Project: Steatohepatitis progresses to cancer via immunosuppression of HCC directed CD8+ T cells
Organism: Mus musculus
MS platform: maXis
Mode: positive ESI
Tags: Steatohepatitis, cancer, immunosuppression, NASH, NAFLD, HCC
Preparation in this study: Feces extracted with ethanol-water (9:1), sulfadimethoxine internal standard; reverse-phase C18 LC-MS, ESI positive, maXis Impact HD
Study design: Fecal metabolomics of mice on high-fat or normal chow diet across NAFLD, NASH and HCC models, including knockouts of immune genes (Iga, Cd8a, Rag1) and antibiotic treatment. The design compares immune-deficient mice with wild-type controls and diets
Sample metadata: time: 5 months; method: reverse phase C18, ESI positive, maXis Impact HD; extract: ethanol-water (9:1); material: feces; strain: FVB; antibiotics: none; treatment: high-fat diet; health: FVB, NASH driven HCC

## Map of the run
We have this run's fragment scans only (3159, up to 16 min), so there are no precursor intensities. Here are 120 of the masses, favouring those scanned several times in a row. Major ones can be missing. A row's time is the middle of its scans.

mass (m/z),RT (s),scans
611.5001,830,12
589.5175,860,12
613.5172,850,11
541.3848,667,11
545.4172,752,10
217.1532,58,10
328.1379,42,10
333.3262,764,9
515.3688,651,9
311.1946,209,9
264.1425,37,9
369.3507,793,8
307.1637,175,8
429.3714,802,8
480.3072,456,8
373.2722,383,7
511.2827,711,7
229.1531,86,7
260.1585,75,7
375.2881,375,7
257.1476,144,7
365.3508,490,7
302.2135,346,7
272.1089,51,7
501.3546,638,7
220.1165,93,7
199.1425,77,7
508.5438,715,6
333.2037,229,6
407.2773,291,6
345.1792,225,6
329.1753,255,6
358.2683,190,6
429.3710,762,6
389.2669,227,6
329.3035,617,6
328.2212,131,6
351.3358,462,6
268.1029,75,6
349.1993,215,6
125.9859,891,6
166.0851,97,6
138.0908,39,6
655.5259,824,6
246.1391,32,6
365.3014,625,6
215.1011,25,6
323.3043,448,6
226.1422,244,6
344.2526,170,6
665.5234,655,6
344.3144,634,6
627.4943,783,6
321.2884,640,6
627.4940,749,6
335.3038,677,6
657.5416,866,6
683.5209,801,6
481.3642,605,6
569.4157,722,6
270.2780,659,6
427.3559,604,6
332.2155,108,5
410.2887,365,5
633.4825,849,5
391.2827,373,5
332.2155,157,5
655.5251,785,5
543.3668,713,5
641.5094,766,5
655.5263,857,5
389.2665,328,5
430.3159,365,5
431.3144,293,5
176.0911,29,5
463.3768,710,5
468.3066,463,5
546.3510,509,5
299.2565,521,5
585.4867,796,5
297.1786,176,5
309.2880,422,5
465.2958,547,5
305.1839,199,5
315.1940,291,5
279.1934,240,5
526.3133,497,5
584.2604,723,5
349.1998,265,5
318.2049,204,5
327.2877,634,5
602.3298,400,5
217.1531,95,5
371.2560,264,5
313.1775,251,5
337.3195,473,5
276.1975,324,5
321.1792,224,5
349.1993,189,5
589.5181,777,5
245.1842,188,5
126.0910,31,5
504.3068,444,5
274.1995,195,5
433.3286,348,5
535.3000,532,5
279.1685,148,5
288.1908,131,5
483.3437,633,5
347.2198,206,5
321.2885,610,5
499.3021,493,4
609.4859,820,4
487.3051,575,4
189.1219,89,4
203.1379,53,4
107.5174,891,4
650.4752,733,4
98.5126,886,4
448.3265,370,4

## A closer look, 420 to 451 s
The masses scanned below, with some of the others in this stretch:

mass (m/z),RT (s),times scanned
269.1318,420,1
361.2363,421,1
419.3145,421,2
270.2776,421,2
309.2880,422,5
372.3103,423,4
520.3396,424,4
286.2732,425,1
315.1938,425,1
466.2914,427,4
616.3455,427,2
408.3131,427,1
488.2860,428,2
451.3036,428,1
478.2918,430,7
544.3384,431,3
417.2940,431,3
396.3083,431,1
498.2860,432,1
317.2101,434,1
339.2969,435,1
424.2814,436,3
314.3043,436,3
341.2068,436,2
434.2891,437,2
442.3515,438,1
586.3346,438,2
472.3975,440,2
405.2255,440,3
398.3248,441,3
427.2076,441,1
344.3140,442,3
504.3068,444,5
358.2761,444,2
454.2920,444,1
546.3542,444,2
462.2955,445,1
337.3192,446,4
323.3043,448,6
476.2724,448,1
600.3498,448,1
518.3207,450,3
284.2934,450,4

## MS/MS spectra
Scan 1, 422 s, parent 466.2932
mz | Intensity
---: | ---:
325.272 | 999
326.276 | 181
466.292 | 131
Composition C22H45NO7P+; not identified further.
Peaks: 325.272 = C20H37O3+ | 466.292 = precursor

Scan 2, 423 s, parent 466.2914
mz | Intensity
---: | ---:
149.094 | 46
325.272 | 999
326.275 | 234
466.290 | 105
Lipid: LPE 17:1 (C22H44NO7P, [M+H]+). The chain is known only by its carbons and double bonds.
Peaks: 325.272 = C20H37O3+ | 466.290 = precursor

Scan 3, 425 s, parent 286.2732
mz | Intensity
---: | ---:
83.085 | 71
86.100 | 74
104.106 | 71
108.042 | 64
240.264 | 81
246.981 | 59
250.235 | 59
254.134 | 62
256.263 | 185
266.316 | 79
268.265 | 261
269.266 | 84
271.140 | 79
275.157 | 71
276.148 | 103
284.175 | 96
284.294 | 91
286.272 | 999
Composition C17H36NO2+; not identified further.

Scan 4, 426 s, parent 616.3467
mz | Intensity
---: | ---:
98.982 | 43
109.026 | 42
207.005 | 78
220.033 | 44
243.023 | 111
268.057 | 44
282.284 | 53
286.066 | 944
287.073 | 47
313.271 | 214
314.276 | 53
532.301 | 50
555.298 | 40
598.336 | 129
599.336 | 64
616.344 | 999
Ion C27H55NO12P+, likely [M+H]+ of C27H54NO12P; structure open. Class: Glycerophospholipids.
Peaks: 268.057 = C8H15NO7P+ | 287.073 = C12H15O8+ | 313.271 = C19H37O3+ | 532.301 = C26H47NO8P+ | 598.336 = C27H53NO11P+ | 616.344 = precursor

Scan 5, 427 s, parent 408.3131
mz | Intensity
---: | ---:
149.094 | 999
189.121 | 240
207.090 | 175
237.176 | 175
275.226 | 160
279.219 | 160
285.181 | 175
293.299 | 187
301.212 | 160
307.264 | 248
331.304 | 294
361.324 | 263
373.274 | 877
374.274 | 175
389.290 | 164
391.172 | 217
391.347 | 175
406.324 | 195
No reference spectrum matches. No formula scored well. Neutral losses: H2O + NH3 to 373.274.

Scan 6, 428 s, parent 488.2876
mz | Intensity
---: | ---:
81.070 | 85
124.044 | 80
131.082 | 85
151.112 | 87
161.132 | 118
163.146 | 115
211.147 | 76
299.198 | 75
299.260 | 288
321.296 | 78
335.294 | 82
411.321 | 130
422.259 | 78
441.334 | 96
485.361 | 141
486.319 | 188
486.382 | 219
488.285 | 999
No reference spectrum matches. No formula scored well. Low-mass fragments fit 161.132 C12H17+, 151.112 C10H15O+, 81.070 C6H9+.

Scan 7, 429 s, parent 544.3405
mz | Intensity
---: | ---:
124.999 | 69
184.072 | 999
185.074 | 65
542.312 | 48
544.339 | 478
A weak lead: LPC 20:4, C28H50NO7P, [M+H]+. This scan alone may not settle the call.
Peaks: 124.999 = C2H6O4P+ | 184.072 = C5H15NO4P+ | 544.339 = precursor

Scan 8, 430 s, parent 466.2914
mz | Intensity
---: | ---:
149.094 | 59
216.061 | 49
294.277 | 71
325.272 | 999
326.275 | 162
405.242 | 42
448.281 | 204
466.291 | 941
[M+H]+ of LPE 17:1, C22H44NO7P (rule-based lipid annotation). The chain is known only by its carbons and double bonds.
Peaks: 149.094 = C10H13O+ | 216.061 = C5H15NO6P+ | 294.277 = C19H36NO+ | 325.272 = C20H37O3+ | 405.242 = C20H38O6P+ | 448.281 = C22H43NO6P+ | 466.291 = precursor

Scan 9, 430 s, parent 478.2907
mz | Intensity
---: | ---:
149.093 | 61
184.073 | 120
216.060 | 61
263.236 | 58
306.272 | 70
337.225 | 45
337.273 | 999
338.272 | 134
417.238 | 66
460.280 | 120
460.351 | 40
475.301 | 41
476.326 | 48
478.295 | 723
Composition C23H45NO7P+; not identified further.
Peaks: 184.073 = C5H15NO4P+ | 263.236 = C18H31O+ | 337.273 = C21H37O3+ | 417.238 = C21H38O6P+ | 460.280 = C23H43NO6P+ | 478.295 = precursor

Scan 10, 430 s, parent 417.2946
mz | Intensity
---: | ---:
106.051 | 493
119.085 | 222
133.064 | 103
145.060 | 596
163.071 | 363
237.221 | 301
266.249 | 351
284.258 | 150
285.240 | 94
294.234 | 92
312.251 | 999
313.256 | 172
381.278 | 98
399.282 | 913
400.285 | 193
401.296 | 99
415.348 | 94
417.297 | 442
Ion C21H41N2O6+, likely [M+H]+ of C21H40N2O6; structure open.
Peaks: 119.085 = C9H11+ | 133.064 = C9H9O+ | 145.060 = C5H9N2O3+ | 163.071 = C5H11N2O4+ | 237.221 = C16H29O+ | 266.249 = C17H32NO+ | 284.258 = C17H34NO2+ | 285.240 = C17H33O3+ | 312.251 = C18H34NO3+ | 399.282 = C21H39N2O5+ | 417.297 = precursor
Possible structures for C21H40N2O6 [M+H]+ (probability): CCCCCCCCCCCCCC(O)CC(=O)NCC(=O)NC(CO)C(=O)O (in silico), p=0.20 | CC(C)CCCCCCCCCCC(O)CC(=O)NCC(=O)NC(CO)C(=O)O (in silico), p=0.04 | none of these, p=0.76

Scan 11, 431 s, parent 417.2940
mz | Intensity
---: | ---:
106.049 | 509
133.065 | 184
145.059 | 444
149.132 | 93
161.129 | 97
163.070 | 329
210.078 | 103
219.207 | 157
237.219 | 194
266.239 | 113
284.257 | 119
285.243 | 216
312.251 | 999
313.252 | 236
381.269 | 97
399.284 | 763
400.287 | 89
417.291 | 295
Ion C21H41N2O6+, likely [M+H]+ of C21H40N2O6; structure open.
Peaks: 106.049 = C3H8NO3+ | 133.065 = C9H9O+ | 145.059 = C5H9N2O3+ | 149.132 = C11H17+ | 161.129 = C7H17N2O2+ | 163.070 = C5H11N2O4+ | 219.207 = C11H27N2O2+ | 237.219 = C16H29O+ | 284.257 = C17H34NO2+ | 285.243 = C17H33O3+ | 312.251 = C18H34NO3+ | 399.284 = C21H39N2O5+ | 417.291 = precursor
Possible structures for C21H40N2O6 [M+H]+ (probability): CCCCCCCCCCCCCC(O)CC(=O)NCC(=O)NC(CO)C(=O)O (in silico), p=0.20 | CC(C)CCCCCCCCCCC(O)CC(=O)NCC(=O)NC(CO)C(=O)O (in silico), p=0.04 | none of these, p=0.76

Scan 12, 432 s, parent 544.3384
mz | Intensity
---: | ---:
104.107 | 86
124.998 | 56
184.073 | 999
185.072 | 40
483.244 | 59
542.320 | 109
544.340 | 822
A weak lead: LPC 20:4, C28H50NO7P, [M+H]+.
Peaks: 104.107 = C5H14NO+ | 184.073 = C5H15NO4P+ | 544.340 = precursor

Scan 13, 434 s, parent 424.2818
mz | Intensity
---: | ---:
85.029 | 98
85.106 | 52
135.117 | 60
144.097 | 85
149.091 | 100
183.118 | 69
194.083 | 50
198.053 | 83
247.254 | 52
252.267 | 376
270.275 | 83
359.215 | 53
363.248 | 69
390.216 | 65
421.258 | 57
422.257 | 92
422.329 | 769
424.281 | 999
Tentative composition C20H43NO6P+. This scan alone may not settle the call.

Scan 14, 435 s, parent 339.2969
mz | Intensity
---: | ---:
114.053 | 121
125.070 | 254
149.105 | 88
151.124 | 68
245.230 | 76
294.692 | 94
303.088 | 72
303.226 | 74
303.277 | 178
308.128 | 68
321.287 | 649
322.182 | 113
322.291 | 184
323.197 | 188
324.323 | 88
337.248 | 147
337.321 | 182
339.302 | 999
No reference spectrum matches. Ranked ion formulas (unconfirmed): C20H39N2O2+, score 0.71. Under C20H39N2O2+: assigned product ions: 321.287 C20H37N2O+, 303.277 C20H35N2+, 125.070 C6H9N2O+. Neutral losses: H2O to 321.287, 2 H2O to 303.277.

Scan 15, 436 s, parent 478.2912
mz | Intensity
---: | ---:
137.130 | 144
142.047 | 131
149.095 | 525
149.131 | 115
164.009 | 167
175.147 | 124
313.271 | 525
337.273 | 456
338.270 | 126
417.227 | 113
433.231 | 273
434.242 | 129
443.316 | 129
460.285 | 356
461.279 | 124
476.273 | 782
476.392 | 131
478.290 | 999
Composition C23H45NO7P+; not identified further. This scan alone may not settle the call.

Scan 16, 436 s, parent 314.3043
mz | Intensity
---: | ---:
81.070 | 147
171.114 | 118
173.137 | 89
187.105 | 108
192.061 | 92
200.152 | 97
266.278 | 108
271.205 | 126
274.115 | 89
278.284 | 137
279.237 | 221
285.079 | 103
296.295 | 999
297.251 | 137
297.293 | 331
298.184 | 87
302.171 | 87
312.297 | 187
Ion C19H40NO2+, likely [M+H]+ of C19H39NO2; structure open.

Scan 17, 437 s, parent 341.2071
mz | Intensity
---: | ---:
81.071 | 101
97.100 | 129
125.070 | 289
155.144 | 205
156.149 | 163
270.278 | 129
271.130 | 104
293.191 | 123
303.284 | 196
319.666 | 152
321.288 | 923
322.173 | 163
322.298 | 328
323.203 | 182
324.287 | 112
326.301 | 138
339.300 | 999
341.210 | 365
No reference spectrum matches. No formula scored well. Low-mass fragments fit 155.144 C10H19O+, 97.100 C7H13+.

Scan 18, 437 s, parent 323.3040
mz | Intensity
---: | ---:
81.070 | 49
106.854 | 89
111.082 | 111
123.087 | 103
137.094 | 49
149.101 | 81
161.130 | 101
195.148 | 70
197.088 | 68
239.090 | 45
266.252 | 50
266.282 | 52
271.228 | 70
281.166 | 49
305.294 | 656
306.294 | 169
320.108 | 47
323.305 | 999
Tentative composition C20H39N2O+.
Peaks: 81.070 = C6H9+ | 161.130 = C12H17+ | 195.148 = C11H19N2O+ | 266.282 = C18H36N+ | 305.294 = C20H37N2+ | 323.305 = precursor
Possible structures for C20H38N2O [M+H]+ (probability): 17-(4,5-dihydro-1H-imidazol-2-yl)heptadec-9-en-7-ol, CCCCCCC(O)CC=CCCCCCCCC1=NCCN1, p=0.14 | none of these, p=0.86

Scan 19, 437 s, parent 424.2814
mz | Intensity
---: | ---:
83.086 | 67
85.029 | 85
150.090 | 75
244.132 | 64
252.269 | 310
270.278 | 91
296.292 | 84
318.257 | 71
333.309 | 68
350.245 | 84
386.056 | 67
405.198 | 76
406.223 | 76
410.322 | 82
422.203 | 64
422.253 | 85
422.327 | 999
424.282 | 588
Tentative composition C20H43NO6P+. This scan alone may not settle the call.

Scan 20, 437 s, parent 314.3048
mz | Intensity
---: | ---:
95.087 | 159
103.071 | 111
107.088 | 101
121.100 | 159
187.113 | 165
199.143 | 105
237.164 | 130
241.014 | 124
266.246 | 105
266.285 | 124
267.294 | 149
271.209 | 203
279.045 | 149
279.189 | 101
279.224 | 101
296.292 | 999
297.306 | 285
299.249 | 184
Tentative composition C19H40NO2+.

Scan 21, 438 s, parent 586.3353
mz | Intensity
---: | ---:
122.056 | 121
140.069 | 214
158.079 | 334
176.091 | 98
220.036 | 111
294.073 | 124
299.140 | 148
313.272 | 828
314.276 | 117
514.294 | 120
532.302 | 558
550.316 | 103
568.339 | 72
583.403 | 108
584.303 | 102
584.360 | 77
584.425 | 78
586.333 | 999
Ion C26H53NO11P+, likely [M+H]+ of C26H52NO11P; structure open.
Peaks: 140.069 = C7H10NO2+ | 176.091 = C7H14NO4+ | 220.036 = C7H11NO5P+ | 313.272 = C19H37O3+ | 514.294 = C26H45NO7P+ | 532.302 = C26H47NO8P+ | 586.333 = precursor

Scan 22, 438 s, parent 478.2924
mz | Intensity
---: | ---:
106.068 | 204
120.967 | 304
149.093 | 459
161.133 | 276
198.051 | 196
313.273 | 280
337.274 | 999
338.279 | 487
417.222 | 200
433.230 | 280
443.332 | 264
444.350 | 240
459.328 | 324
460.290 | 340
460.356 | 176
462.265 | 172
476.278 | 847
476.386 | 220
Precursor ion composition C23H45NO7P+; no structure assigned.
Peaks: 120.967 = C2H2O4P+ | 198.051 = C5H13NO5P+ | 313.273 = C19H37O3+ | 337.274 = C21H37O3+ | 433.230 = C21H38O7P+

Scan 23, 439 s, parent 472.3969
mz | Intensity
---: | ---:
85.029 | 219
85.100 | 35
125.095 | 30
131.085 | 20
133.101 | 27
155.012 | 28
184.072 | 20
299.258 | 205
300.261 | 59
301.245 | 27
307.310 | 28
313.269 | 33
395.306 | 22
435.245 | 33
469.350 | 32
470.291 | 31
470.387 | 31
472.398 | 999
Tentative composition C27H54NO5+.
Peaks: 85.029 = C4H5O2+ | 85.100 = C6H13+ | 125.095 = C8H13O+ | 131.085 = C10H11+ | 133.101 = C10H13+ | 299.258 = C18H35O3+ | 472.398 = precursor

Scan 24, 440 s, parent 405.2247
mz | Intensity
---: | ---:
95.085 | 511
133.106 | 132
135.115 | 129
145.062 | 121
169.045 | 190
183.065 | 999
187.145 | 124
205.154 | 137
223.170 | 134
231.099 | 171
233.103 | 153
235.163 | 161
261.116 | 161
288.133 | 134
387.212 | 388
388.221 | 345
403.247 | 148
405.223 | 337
Tentative composition C23H33O6+.

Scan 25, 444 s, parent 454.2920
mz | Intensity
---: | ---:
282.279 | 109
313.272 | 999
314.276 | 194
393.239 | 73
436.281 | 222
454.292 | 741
Lipid: LPE 16:0 (C21H44NO7P, [M+H]+). Branching and the place of the chain on the backbone are not determined.
Peaks: 282.279 = C18H36NO+ | 313.272 = C19H37O3+ | 393.239 = C19H38O6P+ | 436.281 = C21H43NO6P+ | 454.292 = precursor

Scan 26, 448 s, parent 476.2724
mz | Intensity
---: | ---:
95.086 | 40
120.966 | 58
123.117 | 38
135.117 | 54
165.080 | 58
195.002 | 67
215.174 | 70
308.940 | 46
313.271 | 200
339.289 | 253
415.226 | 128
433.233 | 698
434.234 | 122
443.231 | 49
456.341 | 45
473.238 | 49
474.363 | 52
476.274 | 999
Appears at about the same time as scan 25, and the two masses fit one molecule, C21H44NO7P, as [M+H]+ there and [M+Na]+ here. Likely the lipid LPE 16:0 (C21H44NO7P, [M+Na]+).
Peaks: 95.086 = C7H11+ | 123.117 = C9H15+ | 135.117 = C10H15+ | 195.002 = C3H9NaO6P+ | 313.271 = C19H37O3+ | 433.233 = C19H39NaO7P+ | 476.274 = precursor

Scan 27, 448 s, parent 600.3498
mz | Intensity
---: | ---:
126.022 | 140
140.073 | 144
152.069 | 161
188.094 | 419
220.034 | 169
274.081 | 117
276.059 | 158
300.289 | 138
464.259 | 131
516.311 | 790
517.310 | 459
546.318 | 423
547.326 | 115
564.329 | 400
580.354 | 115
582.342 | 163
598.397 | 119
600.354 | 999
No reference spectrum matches. No formula scored well. Neutral losses: H2O to 582.342, 2 H2O to 564.329, 3 H2O to 546.318.

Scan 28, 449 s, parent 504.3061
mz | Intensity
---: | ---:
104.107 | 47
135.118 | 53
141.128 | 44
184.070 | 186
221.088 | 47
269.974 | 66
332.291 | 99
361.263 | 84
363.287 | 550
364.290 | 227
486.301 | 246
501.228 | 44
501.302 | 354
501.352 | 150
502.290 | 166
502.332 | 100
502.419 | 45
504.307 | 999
Composition C25H47NO7P+; not identified further.

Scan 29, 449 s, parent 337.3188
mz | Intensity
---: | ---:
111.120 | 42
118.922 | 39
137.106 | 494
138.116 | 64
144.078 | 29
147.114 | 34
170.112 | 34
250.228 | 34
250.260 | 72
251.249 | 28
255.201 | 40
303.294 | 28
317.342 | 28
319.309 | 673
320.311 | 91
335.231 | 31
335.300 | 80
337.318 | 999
Ion C21H41N2O+, likely [M+H]+ of C21H40N2O; structure open.
Peaks: 137.106 = C8H13N2+ | 251.249 = C16H31N2+ | 319.309 = C21H39N2+ | 337.318 = precursor
Possible structures for C21H40N2O [M+H]+ (probability): 18-(4,5-dihydro-1H-imidazol-2-yl)octadec-16-en-2-ol, CC(O)CCCCCCCCCCCCCC=CCC1=NCCN1, p=0.06 | 18-(4,5-dihydro-1H-imidazol-2-yl)octadec-17-en-2-ol, CC(O)CCCCCCCCCCCCCCC=CC1=NCCN1, p=0.05 | 18-(4,5-dihydro-1H-imidazol-2-yl)octadec-17-en-3-ol, CCC(O)CCCCCCCCCCCCCC=CC1=NCCN1, p=0.03 | 18-(4,5-dihydro-1H-imidazol-2-yl)octadec-16-en-3-ol, CCC(O)CCCCCCCCCCCCC=CCC1=NCCN1, p=0.03 | none of these, p=0.83

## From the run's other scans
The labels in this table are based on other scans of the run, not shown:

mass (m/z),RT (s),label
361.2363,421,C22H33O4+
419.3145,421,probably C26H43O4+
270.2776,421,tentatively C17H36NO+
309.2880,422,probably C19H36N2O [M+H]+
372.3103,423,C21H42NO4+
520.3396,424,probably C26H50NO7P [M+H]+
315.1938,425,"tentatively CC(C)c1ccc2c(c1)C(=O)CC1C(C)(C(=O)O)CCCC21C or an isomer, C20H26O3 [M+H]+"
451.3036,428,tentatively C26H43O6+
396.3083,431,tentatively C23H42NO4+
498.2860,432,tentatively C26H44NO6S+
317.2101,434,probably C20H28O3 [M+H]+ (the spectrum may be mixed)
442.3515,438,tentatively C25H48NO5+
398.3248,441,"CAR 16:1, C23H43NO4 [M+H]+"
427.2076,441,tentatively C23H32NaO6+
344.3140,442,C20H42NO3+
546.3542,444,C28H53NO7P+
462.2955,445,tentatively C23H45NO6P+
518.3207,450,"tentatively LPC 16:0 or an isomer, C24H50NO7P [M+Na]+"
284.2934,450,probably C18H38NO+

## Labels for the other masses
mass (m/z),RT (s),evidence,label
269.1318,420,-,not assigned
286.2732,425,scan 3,probably C17H36NO2+
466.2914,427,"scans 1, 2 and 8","LPE 17:1, C22H44NO7P [M+H]+"
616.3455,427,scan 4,probably C27H54NO12P [M+H]+
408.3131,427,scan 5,not assigned
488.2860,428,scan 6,not assigned
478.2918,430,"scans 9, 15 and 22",C23H45NO7P+
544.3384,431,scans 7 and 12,"tentatively LPC 20:4, C28H50NO7P [M+H]+"
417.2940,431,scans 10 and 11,probably C21H40N2O6 [M+H]+
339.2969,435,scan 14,not assigned
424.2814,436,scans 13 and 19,tentatively C20H43NO6P+
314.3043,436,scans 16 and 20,probably C19H39NO2 [M+H]+
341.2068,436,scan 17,not assigned
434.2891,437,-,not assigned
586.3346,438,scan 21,probably C26H52NO11P [M+H]+
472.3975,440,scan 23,tentatively C27H54NO5+
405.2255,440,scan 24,tentatively C23H33O6+
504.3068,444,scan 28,probably C25H47NO7P+
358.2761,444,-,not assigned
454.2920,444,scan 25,"LPE 16:0, C21H44NO7P [M+H]+"
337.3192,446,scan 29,probably C21H40N2O [M+H]+
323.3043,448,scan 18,tentatively C20H39N2O+
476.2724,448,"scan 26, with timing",probably [M+Na]+ of the molecule that gives 454.2920 (LPE 16:0)
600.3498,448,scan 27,not assigned

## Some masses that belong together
- At 444 s, 2 masses probably come from one molecule, LPE 16:0 (C21H44NO7P): 454.2920 [M+H]+ and 476.2724 [M+Na]+.